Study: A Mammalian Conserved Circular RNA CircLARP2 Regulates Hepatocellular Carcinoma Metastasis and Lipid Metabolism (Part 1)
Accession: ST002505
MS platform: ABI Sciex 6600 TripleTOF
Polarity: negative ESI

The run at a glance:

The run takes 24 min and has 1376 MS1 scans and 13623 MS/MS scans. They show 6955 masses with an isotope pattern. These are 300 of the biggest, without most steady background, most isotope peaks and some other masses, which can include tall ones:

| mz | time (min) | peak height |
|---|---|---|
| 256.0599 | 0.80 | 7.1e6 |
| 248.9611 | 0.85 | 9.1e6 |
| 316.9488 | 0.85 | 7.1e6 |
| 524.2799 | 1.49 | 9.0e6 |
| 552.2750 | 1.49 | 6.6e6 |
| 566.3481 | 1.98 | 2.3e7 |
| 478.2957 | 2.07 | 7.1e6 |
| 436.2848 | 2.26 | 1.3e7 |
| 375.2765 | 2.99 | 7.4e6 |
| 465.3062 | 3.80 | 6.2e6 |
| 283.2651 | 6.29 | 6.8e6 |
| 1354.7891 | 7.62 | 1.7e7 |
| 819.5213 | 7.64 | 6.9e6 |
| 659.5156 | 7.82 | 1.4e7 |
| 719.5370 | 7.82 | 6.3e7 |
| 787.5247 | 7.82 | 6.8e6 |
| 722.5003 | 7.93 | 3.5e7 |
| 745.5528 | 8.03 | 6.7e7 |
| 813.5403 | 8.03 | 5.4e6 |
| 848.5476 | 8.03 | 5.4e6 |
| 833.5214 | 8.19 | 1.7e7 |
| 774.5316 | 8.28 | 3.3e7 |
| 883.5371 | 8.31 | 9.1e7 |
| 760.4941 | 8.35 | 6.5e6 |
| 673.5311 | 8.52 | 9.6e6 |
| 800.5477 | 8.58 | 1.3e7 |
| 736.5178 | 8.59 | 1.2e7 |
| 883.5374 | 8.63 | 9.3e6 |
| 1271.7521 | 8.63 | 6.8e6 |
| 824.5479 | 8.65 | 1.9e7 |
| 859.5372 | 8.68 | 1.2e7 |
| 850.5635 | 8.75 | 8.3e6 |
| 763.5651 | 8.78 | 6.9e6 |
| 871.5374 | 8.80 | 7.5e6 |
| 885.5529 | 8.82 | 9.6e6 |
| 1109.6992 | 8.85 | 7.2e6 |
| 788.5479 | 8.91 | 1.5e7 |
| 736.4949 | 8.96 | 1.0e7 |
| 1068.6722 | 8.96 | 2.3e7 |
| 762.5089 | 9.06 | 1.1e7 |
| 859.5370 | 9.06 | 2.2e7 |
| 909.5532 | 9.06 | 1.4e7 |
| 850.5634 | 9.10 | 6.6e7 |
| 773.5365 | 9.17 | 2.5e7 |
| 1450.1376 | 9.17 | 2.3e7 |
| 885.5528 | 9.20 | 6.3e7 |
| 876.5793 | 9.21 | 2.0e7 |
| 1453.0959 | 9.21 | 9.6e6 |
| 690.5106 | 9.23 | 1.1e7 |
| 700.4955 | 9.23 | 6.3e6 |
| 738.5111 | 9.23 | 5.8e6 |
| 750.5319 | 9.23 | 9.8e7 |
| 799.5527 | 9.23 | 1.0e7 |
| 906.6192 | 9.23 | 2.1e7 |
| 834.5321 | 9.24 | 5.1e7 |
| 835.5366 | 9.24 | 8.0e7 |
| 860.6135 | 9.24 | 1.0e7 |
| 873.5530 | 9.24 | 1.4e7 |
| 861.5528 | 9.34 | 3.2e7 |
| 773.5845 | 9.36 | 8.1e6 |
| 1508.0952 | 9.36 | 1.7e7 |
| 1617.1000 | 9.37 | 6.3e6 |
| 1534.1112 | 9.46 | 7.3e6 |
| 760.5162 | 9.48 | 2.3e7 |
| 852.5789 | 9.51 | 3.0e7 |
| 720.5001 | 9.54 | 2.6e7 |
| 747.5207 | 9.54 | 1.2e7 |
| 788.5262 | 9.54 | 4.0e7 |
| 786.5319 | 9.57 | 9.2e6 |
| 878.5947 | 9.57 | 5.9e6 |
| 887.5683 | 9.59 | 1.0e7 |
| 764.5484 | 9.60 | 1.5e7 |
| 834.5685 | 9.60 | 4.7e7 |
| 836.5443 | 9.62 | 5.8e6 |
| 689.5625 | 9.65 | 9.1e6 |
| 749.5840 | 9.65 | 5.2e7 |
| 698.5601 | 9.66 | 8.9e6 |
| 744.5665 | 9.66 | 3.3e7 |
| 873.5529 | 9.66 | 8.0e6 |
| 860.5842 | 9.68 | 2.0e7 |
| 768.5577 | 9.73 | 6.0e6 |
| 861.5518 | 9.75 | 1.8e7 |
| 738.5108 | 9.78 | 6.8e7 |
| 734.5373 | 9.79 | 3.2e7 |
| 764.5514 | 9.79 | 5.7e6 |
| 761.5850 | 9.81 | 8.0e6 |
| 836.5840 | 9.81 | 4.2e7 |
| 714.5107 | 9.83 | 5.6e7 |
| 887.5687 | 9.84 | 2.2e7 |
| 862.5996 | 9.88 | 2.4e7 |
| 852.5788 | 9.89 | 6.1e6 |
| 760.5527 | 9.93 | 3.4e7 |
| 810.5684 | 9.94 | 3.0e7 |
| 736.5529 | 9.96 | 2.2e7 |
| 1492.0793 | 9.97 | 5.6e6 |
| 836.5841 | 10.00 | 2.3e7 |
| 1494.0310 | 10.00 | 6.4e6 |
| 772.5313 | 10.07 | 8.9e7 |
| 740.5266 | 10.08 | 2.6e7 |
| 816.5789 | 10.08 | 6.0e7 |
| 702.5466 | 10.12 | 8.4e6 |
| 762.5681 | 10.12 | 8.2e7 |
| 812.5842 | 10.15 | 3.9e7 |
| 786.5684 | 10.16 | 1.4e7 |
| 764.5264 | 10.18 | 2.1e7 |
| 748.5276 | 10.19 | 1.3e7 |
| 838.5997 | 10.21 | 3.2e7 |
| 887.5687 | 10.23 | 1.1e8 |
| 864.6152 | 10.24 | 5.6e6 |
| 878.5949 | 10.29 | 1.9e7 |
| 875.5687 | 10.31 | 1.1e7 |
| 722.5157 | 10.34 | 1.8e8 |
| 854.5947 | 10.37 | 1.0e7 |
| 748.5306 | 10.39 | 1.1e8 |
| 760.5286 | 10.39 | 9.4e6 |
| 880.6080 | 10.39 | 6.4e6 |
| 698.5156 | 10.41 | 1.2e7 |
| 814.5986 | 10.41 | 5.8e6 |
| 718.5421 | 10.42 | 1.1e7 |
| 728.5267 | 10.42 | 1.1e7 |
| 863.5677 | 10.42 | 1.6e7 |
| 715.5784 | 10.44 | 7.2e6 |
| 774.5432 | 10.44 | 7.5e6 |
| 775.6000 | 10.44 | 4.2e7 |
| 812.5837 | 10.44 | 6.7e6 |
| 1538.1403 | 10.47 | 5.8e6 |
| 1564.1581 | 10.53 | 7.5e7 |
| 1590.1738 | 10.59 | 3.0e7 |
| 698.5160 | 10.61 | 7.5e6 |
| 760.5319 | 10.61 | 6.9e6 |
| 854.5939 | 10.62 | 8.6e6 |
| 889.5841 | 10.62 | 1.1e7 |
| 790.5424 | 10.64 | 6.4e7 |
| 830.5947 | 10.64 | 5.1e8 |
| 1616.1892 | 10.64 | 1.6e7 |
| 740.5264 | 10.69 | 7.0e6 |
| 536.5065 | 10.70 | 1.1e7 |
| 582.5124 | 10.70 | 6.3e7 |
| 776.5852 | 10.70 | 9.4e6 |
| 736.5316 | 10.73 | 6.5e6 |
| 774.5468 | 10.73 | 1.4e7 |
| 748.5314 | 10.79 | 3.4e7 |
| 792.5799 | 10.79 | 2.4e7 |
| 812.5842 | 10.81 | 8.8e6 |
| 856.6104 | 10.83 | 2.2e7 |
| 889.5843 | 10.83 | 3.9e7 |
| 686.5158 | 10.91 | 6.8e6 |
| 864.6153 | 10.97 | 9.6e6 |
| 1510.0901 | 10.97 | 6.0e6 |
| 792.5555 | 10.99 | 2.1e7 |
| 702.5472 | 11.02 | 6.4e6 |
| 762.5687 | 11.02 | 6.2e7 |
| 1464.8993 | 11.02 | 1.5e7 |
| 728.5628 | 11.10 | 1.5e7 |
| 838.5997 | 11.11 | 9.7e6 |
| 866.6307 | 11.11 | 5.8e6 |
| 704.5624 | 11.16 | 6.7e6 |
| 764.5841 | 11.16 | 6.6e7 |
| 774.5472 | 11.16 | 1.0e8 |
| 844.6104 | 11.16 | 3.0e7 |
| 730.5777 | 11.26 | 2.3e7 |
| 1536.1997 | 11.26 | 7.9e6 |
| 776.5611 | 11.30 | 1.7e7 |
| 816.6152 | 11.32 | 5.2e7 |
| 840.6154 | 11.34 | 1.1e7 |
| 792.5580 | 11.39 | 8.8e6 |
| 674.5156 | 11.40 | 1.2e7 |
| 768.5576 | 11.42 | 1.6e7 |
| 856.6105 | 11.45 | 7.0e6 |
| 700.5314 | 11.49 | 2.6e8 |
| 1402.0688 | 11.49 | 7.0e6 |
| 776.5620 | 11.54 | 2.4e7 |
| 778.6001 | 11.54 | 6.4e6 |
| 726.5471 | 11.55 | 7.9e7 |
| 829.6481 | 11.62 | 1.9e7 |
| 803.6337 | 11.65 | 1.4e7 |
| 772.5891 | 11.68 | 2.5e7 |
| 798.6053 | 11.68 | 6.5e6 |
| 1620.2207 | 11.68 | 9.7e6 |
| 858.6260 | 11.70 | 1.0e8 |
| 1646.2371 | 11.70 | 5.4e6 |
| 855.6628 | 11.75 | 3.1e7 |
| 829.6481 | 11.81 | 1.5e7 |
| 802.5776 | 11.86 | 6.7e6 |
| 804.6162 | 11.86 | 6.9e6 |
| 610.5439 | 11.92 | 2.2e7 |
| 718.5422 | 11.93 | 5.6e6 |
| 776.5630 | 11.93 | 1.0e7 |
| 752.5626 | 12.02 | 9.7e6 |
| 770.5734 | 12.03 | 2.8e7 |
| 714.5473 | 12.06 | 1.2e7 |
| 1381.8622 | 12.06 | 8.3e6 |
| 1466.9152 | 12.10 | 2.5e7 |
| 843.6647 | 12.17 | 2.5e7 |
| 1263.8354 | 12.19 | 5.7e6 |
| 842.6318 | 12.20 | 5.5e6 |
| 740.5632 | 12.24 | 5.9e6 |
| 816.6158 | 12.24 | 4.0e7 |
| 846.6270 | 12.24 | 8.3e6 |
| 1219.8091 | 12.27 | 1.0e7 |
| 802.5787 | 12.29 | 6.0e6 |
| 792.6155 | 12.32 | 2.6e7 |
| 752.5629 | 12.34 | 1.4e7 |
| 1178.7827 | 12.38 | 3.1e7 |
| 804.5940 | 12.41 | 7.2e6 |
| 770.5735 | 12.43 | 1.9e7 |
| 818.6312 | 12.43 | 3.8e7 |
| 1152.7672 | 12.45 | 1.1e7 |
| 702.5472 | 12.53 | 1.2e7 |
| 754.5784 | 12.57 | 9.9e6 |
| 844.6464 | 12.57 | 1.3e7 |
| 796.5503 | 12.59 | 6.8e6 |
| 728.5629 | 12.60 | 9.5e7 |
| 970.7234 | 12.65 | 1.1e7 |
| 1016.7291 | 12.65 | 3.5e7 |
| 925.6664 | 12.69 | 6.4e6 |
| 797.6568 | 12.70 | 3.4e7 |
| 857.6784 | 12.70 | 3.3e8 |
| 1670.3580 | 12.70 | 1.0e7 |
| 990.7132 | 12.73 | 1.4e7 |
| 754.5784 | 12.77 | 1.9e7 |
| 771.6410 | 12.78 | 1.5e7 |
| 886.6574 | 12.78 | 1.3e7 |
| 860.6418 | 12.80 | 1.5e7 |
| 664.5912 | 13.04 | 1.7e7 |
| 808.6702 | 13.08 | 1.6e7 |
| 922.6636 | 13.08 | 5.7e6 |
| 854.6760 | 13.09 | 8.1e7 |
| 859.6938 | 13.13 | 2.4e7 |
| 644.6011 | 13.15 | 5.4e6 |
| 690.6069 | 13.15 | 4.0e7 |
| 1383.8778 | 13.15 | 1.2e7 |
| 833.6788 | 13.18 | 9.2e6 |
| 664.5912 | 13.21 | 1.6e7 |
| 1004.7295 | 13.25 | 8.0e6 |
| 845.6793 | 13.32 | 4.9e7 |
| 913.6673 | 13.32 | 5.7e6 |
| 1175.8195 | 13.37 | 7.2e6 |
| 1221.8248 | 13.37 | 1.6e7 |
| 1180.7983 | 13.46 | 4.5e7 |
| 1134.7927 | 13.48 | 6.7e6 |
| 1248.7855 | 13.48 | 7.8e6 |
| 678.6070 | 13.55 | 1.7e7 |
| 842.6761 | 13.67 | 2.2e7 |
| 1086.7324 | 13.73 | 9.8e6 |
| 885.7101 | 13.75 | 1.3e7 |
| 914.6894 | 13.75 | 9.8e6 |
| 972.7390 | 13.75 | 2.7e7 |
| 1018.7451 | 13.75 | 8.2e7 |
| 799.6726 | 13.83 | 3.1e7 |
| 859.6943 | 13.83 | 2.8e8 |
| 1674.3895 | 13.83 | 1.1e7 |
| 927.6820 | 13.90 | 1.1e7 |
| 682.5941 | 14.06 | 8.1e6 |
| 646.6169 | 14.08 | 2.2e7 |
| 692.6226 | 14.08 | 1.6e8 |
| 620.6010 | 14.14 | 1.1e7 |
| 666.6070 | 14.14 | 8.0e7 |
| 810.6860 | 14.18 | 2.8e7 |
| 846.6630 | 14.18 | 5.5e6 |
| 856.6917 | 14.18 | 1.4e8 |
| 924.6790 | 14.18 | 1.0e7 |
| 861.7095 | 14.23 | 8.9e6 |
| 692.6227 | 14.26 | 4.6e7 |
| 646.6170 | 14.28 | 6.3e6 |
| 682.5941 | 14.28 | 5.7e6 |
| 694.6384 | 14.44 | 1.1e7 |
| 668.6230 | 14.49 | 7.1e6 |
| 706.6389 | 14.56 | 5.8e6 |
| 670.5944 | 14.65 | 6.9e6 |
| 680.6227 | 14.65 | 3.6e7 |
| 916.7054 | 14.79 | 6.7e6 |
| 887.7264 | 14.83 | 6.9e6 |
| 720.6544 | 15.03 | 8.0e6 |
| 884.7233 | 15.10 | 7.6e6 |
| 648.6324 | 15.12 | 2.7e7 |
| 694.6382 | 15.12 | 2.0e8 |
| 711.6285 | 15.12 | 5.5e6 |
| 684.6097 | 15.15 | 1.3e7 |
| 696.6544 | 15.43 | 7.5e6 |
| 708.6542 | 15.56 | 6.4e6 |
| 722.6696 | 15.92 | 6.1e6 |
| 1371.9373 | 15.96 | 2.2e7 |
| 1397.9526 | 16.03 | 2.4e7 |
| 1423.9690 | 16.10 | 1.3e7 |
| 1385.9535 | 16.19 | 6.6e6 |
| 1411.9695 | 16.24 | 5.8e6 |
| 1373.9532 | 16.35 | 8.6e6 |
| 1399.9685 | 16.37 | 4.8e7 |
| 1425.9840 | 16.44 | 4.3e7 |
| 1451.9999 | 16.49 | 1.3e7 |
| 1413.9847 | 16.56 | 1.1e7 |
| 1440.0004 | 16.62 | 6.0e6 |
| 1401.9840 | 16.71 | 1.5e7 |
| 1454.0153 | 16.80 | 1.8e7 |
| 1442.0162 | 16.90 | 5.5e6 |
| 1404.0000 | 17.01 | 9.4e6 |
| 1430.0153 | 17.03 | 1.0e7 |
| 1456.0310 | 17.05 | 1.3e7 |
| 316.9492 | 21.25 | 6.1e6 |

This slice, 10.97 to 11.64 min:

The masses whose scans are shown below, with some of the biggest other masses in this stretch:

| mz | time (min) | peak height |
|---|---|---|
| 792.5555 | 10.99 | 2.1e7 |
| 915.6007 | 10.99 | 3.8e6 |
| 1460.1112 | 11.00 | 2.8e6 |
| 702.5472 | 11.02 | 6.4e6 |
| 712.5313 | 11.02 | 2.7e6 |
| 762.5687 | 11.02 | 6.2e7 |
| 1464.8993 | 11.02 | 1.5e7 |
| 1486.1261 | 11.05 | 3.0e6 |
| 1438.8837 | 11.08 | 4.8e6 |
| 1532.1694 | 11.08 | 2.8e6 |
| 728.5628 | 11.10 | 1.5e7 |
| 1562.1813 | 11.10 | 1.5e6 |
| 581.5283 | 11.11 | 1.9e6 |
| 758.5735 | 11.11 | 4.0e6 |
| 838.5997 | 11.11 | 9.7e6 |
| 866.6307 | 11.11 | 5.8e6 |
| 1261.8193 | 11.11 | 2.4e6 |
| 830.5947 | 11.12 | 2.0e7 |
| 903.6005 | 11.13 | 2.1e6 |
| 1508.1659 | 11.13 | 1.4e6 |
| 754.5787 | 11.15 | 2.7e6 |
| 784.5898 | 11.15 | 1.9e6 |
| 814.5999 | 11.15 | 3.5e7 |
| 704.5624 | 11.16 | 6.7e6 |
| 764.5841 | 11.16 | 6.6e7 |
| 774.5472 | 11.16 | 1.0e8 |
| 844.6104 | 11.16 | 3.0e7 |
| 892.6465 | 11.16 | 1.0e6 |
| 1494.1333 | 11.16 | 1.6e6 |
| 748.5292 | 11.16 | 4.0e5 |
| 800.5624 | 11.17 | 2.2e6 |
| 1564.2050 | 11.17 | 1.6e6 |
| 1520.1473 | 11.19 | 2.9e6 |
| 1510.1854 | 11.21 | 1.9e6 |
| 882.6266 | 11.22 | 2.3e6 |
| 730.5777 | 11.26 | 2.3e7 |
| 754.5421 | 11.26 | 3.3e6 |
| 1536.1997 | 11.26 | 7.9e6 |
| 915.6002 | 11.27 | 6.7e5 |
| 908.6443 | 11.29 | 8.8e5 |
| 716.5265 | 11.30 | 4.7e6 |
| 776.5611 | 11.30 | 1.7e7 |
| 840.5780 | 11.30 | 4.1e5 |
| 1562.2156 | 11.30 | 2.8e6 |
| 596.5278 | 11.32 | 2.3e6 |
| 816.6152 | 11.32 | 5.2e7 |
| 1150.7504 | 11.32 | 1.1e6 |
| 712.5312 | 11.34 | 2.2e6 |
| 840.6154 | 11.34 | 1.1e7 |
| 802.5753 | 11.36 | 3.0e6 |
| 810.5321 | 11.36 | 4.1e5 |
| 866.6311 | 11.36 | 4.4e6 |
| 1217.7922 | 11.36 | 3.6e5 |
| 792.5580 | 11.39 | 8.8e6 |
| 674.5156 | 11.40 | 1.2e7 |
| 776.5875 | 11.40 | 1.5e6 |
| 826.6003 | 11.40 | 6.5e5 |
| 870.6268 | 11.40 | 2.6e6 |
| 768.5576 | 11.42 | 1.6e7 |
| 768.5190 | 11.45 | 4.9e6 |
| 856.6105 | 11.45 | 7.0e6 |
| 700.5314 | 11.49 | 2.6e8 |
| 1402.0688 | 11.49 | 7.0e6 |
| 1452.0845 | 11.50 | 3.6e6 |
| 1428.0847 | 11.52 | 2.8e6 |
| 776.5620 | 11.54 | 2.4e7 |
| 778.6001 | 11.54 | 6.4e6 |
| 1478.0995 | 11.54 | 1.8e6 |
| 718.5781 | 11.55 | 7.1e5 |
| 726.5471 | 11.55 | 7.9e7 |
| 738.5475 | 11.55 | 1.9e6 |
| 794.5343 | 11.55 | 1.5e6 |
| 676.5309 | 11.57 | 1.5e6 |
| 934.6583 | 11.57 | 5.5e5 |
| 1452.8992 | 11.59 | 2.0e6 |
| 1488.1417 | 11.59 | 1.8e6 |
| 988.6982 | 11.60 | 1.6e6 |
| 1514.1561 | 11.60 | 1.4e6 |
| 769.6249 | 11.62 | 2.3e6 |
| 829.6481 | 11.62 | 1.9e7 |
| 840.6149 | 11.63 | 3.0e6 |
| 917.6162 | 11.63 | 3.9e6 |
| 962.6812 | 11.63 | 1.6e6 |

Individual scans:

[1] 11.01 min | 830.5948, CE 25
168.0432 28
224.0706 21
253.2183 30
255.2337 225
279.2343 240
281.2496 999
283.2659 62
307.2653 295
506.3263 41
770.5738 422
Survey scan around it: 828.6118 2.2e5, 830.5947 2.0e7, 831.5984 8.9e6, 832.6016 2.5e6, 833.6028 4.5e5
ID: PC 18:1_18:1, C44H84NO8P, [M+HCOO]-; phosphatidylcholine by its class-specific fragments.
Annotated peaks:
- 770.5738 = C43H81NO8P- (loss of C2H4O2)
- 506.3263 = C25H49NO7P-
- 307.2653 = C20H35O2-
- 283.2659 = C18H35O2-
- 281.2496 = C18H33O2-
- 279.2343 = C18H31O2-
- 255.2337 = C16H31O2-

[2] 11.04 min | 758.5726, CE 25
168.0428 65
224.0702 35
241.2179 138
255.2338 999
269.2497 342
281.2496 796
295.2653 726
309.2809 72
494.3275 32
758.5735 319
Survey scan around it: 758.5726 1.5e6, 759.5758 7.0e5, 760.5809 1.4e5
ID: Composition C42H81NO8P-; not identified further. (p = 1.00). Likely class: Glycerophospholipids.
Annotated peaks:
- 758.5735 = precursor
- 309.2809 = C20H37O2-
- 295.2653 = C19H35O2-
- 281.2496 = C18H33O2-
- 269.2497 = C17H33O2-
- 255.2338 = C16H31O2-
- 241.2179 = C15H29O2-
- 168.0428 = C4H11NO4P-

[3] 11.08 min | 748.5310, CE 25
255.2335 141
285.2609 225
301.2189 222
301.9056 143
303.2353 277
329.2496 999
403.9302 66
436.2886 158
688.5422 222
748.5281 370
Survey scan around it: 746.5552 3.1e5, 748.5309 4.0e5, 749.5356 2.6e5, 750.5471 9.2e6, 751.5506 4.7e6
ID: C43H75NO7P-; most likely C43H76NO7P as [M-H]-. No structure assigned. (p = 0.96). Likely class: Glycerophospholipids.
Annotated peaks:
- 748.5281 = precursor
- 329.2496 = C22H33O2-
- 301.2189 = C20H29O2-
- 255.2335 = C16H31O2-

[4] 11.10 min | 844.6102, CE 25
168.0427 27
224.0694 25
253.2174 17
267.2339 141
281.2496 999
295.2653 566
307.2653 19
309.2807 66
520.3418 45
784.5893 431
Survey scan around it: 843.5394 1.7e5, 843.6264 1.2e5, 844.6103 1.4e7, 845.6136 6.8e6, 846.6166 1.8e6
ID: [M+HCOO]- of PC 18:1_19:1, C45H86NO8P (rule-based lipid annotation).
Annotated peaks:
- 784.5893 = C44H83NO8P- (loss of C2H4O2)
- 520.3418 = C26H51NO7P-
- 309.2807 = C20H37O2-
- 295.2653 = C19H35O2-
- 281.2496 = C18H33O2-
- 267.2339 = C17H31O2-

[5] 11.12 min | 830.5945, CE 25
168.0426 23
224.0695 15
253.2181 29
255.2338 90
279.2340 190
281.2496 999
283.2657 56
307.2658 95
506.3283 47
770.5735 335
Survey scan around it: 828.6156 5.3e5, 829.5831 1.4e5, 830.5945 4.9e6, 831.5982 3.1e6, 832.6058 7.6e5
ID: PC 18:1_18:1, C44H84NO8P, [M+HCOO]-; phosphatidylcholine by its class-specific fragments.
Annotated peaks:
- 770.5735 = C43H81NO8P- (loss of C2H4O2)
- 506.3283 = C25H49NO7P-
- 307.2658 = C20H35O2-
- 283.2657 = C18H35O2-
- 281.2496 = C18H33O2-
- 279.2340 = C18H31O2-
- 255.2338 = C16H31O2-

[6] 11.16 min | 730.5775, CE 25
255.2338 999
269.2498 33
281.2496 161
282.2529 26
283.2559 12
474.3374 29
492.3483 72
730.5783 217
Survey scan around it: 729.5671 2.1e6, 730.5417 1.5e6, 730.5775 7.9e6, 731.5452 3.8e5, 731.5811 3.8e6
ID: Composition C41H81NO7P-; not identified further. (p = 0.98). Likely class: Glycerophospholipids.
Annotated peaks:
- 730.5783 = precursor
- 492.3483 = C25H51NO6P-
- 281.2496 = C18H33O2-
- 255.2338 = C16H31O2-

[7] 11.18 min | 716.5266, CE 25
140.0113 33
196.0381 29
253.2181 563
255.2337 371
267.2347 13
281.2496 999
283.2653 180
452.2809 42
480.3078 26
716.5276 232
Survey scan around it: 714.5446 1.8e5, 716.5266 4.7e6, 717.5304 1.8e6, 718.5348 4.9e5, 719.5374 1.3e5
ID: phosphatidylethanolamine; PE 34:1; C39H76NO8P; [M-H]-.
Annotated peaks:
- 716.5276 = precursor
- 452.2809 = C21H43NO7P-
- 283.2653 = C18H35O2-
- 281.2496 = C18H33O2-
- 255.2337 = C16H31O2-
- 253.2181 = C16H29O2-

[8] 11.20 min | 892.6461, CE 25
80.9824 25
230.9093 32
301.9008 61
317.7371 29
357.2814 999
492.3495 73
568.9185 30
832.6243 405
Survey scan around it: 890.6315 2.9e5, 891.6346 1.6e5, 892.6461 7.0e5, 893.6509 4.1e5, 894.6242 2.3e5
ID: C51H91NO9P-; most likely C50H90NO7P as [M+HCOO]-. No structure assigned. (p = 0.96). Likely class: Glycerophospholipids.
Annotated peaks:
- 832.6243 = C49H87NO7P- (loss of C2H4O2)
- 357.2814 = C24H37O2-

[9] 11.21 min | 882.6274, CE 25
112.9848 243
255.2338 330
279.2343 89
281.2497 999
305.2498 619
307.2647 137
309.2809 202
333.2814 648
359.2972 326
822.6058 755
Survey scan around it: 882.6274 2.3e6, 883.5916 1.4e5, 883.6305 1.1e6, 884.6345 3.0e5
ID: Lipid: PC 40:4 (C48H88NO8P, [M+HCOO]-).
Annotated peaks:
- 822.6058 = C47H85NO8P- (loss of C2H4O2)
- 359.2972 = C24H39O2-
- 333.2814 = C22H37O2-
- 309.2809 = C20H37O2-
- 307.2647 = C20H35O2-
- 305.2498 = C20H33O2-
- 281.2497 = C18H33O2-
- 279.2343 = C18H31O2-
- 255.2338 = C16H31O2-

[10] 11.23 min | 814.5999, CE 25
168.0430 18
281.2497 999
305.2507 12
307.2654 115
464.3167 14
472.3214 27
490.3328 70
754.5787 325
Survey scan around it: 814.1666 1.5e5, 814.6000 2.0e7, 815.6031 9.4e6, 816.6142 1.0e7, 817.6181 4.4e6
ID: C45H85NO9P-; most likely C44H84NO7P as [M+HCOO]-. No structure assigned. (p = 0.96). Likely class: Glycerophospholipids.
Annotated peaks:
- 754.5787 = C43H81NO7P- (loss of C2H4O2)
- 490.3328 = C25H49NO6P-
- 307.2654 = C20H35O2-
- 281.2497 = C18H33O2-

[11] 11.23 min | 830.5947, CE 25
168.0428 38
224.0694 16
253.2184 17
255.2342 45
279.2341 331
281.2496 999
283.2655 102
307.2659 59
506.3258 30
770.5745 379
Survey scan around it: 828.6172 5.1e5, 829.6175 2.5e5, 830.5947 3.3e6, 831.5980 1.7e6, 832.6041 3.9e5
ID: phosphatidylcholine; PC 18:1_18:1; C44H84NO8P; [M+HCOO]-. Double-bond positions are not determined.
Annotated peaks:
- 770.5745 = C43H81NO8P- (loss of C2H4O2)
- 307.2659 = C20H35O2-
- 283.2655 = C18H35O2-
- 281.2496 = C18H33O2-
- 279.2341 = C18H31O2-
- 255.2342 = C16H31O2-

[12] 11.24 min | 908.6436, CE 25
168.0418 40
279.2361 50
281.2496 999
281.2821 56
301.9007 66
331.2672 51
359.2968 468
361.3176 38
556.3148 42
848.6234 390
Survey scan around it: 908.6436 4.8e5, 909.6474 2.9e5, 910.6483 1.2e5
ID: Fragments are those of a phosphatidylcholine. Mass fits PC 18:1_24:4, C50H90NO8P, as [M+HCOO]-.
Annotated peaks:
- 359.2968 = C24H39O2-
- 281.2496 = C18H33O2-

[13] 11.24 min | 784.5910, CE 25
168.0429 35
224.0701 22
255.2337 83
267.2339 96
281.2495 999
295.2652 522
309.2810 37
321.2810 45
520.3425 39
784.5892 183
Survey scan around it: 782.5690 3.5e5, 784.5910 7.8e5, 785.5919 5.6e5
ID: Elutes with scan 4, whose fragments include this mass, so it may be a piece formed before the scan. From this scan alone: C44H83NO8P-; most likely C44H84NO8P as [M-H]-. No structure assigned. (p = 0.98). Likely class: Glycerophospholipids.
Annotated peaks:
- 784.5892 = precursor
- 321.2810 = C21H37O2-
- 295.2652 = C19H35O2-
- 281.2495 = C18H33O2-
- 267.2339 = C17H31O2-
- 255.2337 = C16H31O2-

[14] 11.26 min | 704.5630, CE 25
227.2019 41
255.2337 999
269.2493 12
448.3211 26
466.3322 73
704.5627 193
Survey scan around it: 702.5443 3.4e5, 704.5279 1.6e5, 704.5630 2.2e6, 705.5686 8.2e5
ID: Composition C39H79NO7P-; not identified further. (p = 0.98). Likely class: Glycerophospholipids.
Annotated peaks:
- 704.5627 = precursor
- 466.3322 = C23H49NO6P-
- 255.2337 = C16H31O2-
- 227.2019 = C14H27O2-

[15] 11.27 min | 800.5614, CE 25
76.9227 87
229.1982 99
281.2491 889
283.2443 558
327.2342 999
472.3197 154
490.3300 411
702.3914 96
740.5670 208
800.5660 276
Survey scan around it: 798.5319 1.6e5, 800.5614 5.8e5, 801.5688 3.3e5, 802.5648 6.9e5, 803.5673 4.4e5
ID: C47H79NO7P-; most likely C47H80NO7P as [M-H]-. No structure assigned. (p = 0.92). Likely class: Glycerophospholipids.
Annotated peaks:
- 800.5660 = precursor
- 327.2342 = C22H31O2-
- 283.2443 = C21H31-
- 281.2491 = C18H33O2-

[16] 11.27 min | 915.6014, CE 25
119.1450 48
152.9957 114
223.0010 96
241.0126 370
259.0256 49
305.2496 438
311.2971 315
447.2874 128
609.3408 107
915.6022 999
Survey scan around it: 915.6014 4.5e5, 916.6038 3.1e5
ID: Level 3: PI 20:0_20:3 | C49H89O13P | [M-H]-.
Annotated peaks:
- 915.6022 = precursor
- 311.2971 = C20H39O2-
- 305.2496 = C20H33O2-
- 259.0256 = C13H7O6-
- 241.0126 = C6H10O8P-
- 152.9957 = C3H6O5P-

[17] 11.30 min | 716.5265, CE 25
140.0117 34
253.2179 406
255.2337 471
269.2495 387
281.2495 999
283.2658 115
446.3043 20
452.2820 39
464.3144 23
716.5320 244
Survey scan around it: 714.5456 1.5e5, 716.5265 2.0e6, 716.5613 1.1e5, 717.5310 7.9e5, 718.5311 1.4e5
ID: Fragments are those of a phosphatidylethanolamine. Mass fits PE 16:0_18:1, C39H76NO8P, as [M-H]-.
Annotated peaks:
- 716.5320 = precursor
- 283.2658 = C18H35O2-
- 281.2495 = C18H33O2-
- 269.2495 = C17H33O2-
- 255.2337 = C16H31O2-
- 253.2179 = C16H29O2-

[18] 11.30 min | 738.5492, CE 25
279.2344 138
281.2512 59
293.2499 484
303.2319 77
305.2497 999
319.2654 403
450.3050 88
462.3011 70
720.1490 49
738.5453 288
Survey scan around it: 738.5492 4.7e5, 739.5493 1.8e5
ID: C42H77NO7P-; most likely C42H78NO7P as [M-H]-. No structure assigned. (p = 0.96). Likely class: Glycerophospholipids.
Annotated peaks:
- 738.5453 = precursor
- 462.3011 = C23H45NO6P-
- 319.2654 = C21H35O2-
- 305.2497 = C20H33O2-
- 293.2499 = C19H33O2-
- 279.2344 = C18H31O2-

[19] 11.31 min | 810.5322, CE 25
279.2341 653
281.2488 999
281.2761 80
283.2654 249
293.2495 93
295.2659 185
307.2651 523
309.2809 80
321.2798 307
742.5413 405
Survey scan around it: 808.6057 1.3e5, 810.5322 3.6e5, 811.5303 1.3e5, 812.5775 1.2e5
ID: C44H77NO10P-; most likely C43H76NO8P as [M+HCOO]-. No structure assigned. (p = 0.95). Likely class: Glycerophospholipids.
Annotated peaks:
- 309.2809 = C20H37O2-
- 307.2651 = C20H35O2-
- 295.2659 = C19H35O2-
- 293.2495 = C19H33O2-
- 283.2654 = C18H35O2-
- 281.2488 = C18H33O2-
- 279.2341 = C18H31O2-

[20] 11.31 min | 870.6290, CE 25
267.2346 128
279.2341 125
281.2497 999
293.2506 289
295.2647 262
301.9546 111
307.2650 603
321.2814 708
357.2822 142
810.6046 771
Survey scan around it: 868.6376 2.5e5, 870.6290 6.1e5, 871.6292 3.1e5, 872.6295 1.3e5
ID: [M+HCOO]- of PC 39:3, C47H88NO8P (rule-based lipid annotation). Sum composition; the individual chains are not resolved.
Annotated peaks:
- 810.6046 = C46H85NO8P- (loss of C2H4O2)
- 321.2814 = C21H37O2-
- 307.2650 = C20H35O2-
- 295.2647 = C19H35O2-
- 281.2497 = C18H33O2-
- 279.2341 = C18H31O2-
- 267.2346 = C17H31O2-

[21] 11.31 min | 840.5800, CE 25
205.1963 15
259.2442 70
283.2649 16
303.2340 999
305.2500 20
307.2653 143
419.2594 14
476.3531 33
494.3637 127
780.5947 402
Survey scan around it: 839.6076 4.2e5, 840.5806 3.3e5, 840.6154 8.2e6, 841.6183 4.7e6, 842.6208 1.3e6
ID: Best ion formula, uncertain: C46H83NO10P-. (p = 0.65) The spectrum may be mixed.
Annotated peaks:
- 494.3637 = C25H53NO6P-
- 307.2653 = C20H35O2-
- 303.2340 = C20H31O2-
- 259.2442 = C19H31-

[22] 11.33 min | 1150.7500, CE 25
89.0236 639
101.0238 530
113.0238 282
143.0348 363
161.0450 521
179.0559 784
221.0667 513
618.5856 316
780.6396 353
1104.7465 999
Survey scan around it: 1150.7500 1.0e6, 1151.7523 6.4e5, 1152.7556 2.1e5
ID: Composition C59H108NO20-; not identified further. (p = 0.95). Likely class: Sphingolipids.
Annotated peaks:
- 1104.7465 = C58H106NO18- (loss of CH2O2)
- 780.6396 = C46H86NO8-
- 221.0667 = C8H13O7-
- 179.0559 = C6H11O6-
- 143.0348 = C6H7O4-
- 113.0238 = C5H5O3-
- 101.0238 = C4H5O3-

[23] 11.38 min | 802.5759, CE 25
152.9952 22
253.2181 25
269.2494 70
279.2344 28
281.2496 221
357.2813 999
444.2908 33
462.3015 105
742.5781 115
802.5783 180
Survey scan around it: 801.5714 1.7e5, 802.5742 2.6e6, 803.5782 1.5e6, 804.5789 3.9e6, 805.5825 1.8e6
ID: C47H81NO7P-; most likely C47H82NO7P as [M-H]-. No structure assigned. (p = 0.95). Likely class: Glycerophospholipids.
Annotated peaks:
- 802.5783 = precursor
- 462.3015 = C23H45NO6P-
- 357.2813 = C24H37O2-
- 281.2496 = C18H33O2-
- 269.2494 = C17H33O2-

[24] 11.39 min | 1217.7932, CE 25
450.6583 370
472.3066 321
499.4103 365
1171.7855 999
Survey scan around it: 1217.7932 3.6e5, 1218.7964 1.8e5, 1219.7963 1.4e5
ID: Best ion formula, uncertain: C63H113N2O20-. This ion alone may not settle the call. (p = 0.63).
Annotated peaks:
- 1171.7855 = C62H111N2O18- (loss of CH2O2)
- 472.3066 = C25H44O8-•

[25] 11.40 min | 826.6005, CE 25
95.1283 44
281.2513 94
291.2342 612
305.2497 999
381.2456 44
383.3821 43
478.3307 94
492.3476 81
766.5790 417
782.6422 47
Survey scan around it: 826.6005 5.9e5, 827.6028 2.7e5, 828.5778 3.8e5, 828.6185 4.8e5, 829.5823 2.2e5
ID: Composition C46H85NO9P-; not identified further. (p = 0.94). Likely class: Glycerophospholipids.
Annotated peaks:
- 766.5790 = C44H81NO7P- (loss of C2H4O2)
- 492.3476 = C25H51NO6P-
- 478.3307 = C24H49NO6P-
- 381.2456 = C25H33O3-
- 305.2497 = C20H33O2-
- 291.2342 = C19H31O2-

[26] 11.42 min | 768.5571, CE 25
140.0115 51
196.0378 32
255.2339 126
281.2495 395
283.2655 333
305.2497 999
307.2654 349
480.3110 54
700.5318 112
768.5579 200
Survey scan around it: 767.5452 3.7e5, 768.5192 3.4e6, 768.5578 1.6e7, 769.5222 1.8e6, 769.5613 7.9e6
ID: [M-H]- of PE 38:3, C43H80NO8P (rule-based lipid annotation). Sum composition; the individual chains are not resolved.
Annotated peaks:
- 768.5579 = precursor
- 700.5318 = C39H75NO7P- (loss of C4H4O)
- 480.3110 = C23H47NO7P-
- 307.2654 = C20H35O2-
- 305.2497 = C20H33O2-
- 283.2655 = C18H35O2-
- 281.2495 = C18H33O2-
- 255.2339 = C16H31O2-
- 140.0115 = C2H7NO4P-

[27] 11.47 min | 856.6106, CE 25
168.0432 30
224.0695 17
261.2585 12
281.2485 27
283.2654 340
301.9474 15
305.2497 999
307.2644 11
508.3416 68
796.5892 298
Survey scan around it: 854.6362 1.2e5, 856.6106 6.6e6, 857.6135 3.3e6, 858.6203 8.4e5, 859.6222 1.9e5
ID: PC 18:0_20:3, C46H86NO8P, [M+HCOO]-; phosphatidylcholine by its class-specific fragments. Double-bond positions are not determined.
Annotated peaks:
- 796.5892 = C45H83NO8P- (loss of C2H4O2)
- 508.3416 = C25H51NO7P-
- 305.2497 = C20H33O2-
- 283.2654 = C18H35O2-

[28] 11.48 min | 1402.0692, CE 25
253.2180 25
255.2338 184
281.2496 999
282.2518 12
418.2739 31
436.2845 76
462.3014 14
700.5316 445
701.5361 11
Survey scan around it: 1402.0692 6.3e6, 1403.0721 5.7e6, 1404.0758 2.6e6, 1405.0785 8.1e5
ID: Composition C78H151N2O14P2-; not identified further. (p = 0.98). Likely class: Glycerophospholipids. This ion alone may not settle the call.
Annotated peaks:
- 436.2845 = C21H43NO6P-
- 281.2496 = C18H33O2-
- 255.2338 = C16H31O2-

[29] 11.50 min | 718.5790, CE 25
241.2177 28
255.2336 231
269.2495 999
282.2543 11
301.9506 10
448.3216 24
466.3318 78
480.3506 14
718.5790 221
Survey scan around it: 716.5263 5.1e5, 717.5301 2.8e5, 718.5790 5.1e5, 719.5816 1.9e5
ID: Composition C40H81NO7P-; not identified further. (p = 0.97). Likely class: Glycerophospholipids.
Annotated peaks:
- 718.5790 = precursor
- 466.3318 = C23H49NO6P-
- 269.2495 = C17H33O2-
- 255.2336 = C16H31O2-

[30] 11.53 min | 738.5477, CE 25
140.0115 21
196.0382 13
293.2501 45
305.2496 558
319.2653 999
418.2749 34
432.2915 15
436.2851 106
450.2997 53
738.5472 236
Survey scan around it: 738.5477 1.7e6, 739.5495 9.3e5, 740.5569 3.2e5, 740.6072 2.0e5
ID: C42H77NO7P-; most likely C42H78NO7P as [M-H]-. No structure assigned. (p = 0.99). Likely class: Glycerophospholipids.
Annotated peaks:
- 738.5472 = precursor
- 450.2997 = C22H45NO6P-
- 436.2851 = C21H43NO6P-
- 319.2653 = C21H35O2-
- 305.2496 = C20H33O2-
- 293.2501 = C19H33O2-

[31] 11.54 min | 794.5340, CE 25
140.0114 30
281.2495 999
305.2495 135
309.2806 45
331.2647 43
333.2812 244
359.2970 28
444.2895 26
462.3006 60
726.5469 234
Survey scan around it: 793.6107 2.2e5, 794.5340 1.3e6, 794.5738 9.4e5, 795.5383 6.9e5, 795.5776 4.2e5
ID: [M-H+HCOONa]- of PE O-36:3, C41H78NO7P. This ion alone may not settle the call. (p = 0.91).
Annotated peaks:
- 726.5469 = C41H77NO7P- (loss of CHNaO2)
- 462.3006 = C23H45NO6P-
- 333.2812 = C22H37O2-
- 331.2647 = C22H35O2-
- 309.2806 = C20H37O2-
- 305.2495 = C20H33O2-
- 281.2495 = C18H33O2-

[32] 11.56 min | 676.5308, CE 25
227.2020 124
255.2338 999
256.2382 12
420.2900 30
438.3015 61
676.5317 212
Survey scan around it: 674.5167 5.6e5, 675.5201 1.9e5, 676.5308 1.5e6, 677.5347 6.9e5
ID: Composition C37H75NO7P-; not identified further. (p = 0.99). Likely class: Glycerophospholipids.
Annotated peaks:
- 676.5317 = precursor
- 438.3015 = C21H45NO6P-
- 255.2338 = C16H31O2-
- 227.2020 = C14H27O2-

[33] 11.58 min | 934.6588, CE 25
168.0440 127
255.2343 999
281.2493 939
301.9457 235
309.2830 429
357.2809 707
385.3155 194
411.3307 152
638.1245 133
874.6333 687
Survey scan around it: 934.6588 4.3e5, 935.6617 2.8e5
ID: C53H93NO10P-; most likely C52H92NO8P as [M+HCOO]-. No structure assigned. (p = 0.93). Likely class: Glycerophospholipids.
Annotated peaks:
- 874.6333 = C51H89NO8P- (loss of C2H4O2)
- 357.2809 = C24H37O2-
- 281.2493 = C18H33O2-
- 255.2343 = C16H31O2-
- 168.0440 = C4H11NO4P-

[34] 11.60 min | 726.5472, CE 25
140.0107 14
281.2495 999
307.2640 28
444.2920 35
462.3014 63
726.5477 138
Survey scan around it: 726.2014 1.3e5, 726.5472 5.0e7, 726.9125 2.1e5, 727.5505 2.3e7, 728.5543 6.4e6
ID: Elutes with scan 31, and together they fit one molecule, C41H78NO7P, as [M-H+HCOONa]- there and [M-H]- here. [M-H]- of PE O-36:3, C41H78NO7P. (p = 0.98).
Annotated peaks:
- 726.5477 = precursor
- 462.3014 = C23H45NO6P-
- 281.2495 = C18H33O2-

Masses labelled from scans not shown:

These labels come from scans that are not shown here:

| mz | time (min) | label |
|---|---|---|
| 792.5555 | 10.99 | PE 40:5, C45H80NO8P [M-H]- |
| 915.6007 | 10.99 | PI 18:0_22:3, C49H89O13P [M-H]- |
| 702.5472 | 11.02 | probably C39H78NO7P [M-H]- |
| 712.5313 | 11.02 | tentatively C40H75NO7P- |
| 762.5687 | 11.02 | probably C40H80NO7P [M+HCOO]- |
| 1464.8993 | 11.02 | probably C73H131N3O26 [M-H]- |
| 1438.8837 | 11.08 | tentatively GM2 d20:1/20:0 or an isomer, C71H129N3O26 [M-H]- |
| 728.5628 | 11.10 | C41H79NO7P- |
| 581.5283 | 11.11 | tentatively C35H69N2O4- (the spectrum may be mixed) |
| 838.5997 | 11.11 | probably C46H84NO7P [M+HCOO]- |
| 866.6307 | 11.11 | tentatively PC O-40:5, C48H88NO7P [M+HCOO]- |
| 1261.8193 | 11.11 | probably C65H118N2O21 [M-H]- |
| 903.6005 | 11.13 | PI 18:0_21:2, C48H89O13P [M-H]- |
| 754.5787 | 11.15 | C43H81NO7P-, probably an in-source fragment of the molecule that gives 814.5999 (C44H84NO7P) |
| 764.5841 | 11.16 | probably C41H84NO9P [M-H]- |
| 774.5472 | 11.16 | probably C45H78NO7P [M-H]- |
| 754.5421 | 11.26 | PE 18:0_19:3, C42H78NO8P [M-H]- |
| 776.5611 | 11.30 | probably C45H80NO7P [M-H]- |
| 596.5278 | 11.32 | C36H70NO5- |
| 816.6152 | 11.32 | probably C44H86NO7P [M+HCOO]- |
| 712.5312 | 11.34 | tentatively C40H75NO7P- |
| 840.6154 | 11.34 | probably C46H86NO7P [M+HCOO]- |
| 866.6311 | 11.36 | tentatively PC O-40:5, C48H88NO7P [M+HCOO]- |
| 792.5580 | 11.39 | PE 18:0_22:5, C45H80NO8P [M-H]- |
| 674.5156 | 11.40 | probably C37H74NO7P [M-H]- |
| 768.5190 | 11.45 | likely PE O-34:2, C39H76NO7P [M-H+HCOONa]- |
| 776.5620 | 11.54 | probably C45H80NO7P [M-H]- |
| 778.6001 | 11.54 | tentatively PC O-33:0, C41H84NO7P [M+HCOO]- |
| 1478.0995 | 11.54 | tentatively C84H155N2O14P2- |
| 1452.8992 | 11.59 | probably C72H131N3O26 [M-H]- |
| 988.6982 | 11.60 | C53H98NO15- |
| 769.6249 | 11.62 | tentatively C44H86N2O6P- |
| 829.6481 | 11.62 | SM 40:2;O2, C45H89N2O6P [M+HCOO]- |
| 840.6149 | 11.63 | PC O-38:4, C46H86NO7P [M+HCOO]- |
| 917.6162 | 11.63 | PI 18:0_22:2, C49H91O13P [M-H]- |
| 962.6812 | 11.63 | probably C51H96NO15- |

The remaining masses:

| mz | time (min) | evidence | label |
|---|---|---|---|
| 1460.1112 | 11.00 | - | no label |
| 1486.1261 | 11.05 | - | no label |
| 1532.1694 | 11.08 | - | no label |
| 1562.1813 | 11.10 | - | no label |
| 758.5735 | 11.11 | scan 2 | C42H81NO8P- |
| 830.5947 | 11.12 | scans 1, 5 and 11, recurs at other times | PC 18:1_18:1, C44H84NO8P [M+HCOO]- (perhaps background, or a peak's tail) |
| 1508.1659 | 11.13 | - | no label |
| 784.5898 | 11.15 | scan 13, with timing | C44H83NO8P-, probably an in-source fragment of the molecule that gives 844.6104 (PC 18:1_19:1) |
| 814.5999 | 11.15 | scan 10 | probably C44H84NO7P [M+HCOO]- |
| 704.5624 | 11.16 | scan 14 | C39H79NO7P- |
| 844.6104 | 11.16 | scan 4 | PC 18:1_19:1, C45H86NO8P [M+HCOO]- |
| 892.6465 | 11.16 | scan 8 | probably C50H90NO7P [M+HCOO]- |
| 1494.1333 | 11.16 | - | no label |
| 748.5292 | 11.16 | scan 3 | probably C43H76NO7P [M-H]- |
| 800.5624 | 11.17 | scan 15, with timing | probably C47H80NO7P [M-H]-, though it may just be [M+Cl]- of the molecule that gives 764.5841 (C41H84NO9P) |
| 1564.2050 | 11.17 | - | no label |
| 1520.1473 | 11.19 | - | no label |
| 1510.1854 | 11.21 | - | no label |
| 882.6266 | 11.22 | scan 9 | PC 40:4, C48H88NO8P [M+HCOO]- |
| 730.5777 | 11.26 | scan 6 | C41H81NO7P- |
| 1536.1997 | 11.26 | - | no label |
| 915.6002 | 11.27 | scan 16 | PI 20:0_20:3, C49H89O13P [M-H]- |
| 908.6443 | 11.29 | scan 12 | PC 18:1_24:4, C50H90NO8P [M+HCOO]- |
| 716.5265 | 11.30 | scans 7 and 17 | PE 34:1, C39H76NO8P [M-H]- |
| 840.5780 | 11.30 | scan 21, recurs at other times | tentatively C46H83NO10P- (the spectrum may be mixed) (perhaps background, or a peak's tail) |
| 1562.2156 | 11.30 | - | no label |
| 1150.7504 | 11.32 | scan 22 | C59H108NO20- |
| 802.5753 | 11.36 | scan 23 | probably C47H82NO7P [M-H]- |
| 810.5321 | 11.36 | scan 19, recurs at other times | probably C43H76NO8P [M+HCOO]- (perhaps background, or a peak's tail) |
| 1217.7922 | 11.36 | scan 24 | tentatively C63H113N2O20- |
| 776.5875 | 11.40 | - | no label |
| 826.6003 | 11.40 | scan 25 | C46H85NO9P- |
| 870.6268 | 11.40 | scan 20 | PC 39:3, C47H88NO8P [M+HCOO]- |
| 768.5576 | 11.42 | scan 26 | PE 38:3, C43H80NO8P [M-H]- |
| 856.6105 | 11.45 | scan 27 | PC 18:0_20:3, C46H86NO8P [M+HCOO]- |
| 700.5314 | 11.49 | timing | probably [M-H]- of the molecule that gives 768.5190 (likely PE O-34:2) |
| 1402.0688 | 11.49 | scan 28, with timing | probably [2M-H]- of the molecule that gives 768.5190 (likely PE O-34:2) |
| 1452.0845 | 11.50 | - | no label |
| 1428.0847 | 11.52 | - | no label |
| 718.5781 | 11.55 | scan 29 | C40H81NO7P- |
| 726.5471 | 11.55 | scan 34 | PE O-36:3, C41H78NO7P [M-H]- |
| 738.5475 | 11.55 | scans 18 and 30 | probably C42H78NO7P [M-H]- |
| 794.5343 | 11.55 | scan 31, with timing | probably [M-H+HCOONa]- of the molecule that gives 726.5471 (PE O-36:3) |
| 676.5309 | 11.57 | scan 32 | C37H75NO7P- |
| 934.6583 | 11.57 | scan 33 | probably C52H92NO8P [M+HCOO]- |
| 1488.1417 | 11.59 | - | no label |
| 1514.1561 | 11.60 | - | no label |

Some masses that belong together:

- At 11.15 min, 2 masses probably come from one molecule, C44H84NO7P: 814.5999 [M+HCOO]- and 754.5787 fragment.
- At 11.16 min, 2 masses probably come from one molecule, PC 18:1_19:1 (C45H86NO8P): 844.6104 [M+HCOO]- and 784.5898 fragment.
- At 11.45 min, 3 masses probably come from one molecule, likely PE O-34:2 (C39H76NO7P): 768.5190 [M-H+HCOONa]-, 700.5314 [M-H]- and 1402.0688 [2M-H]-.
- At 11.55 min, 2 masses probably come from one molecule, PE O-36:3 (C41H78NO7P): 726.5471 [M-H]- and 794.5343 [M-H+HCOONa]-.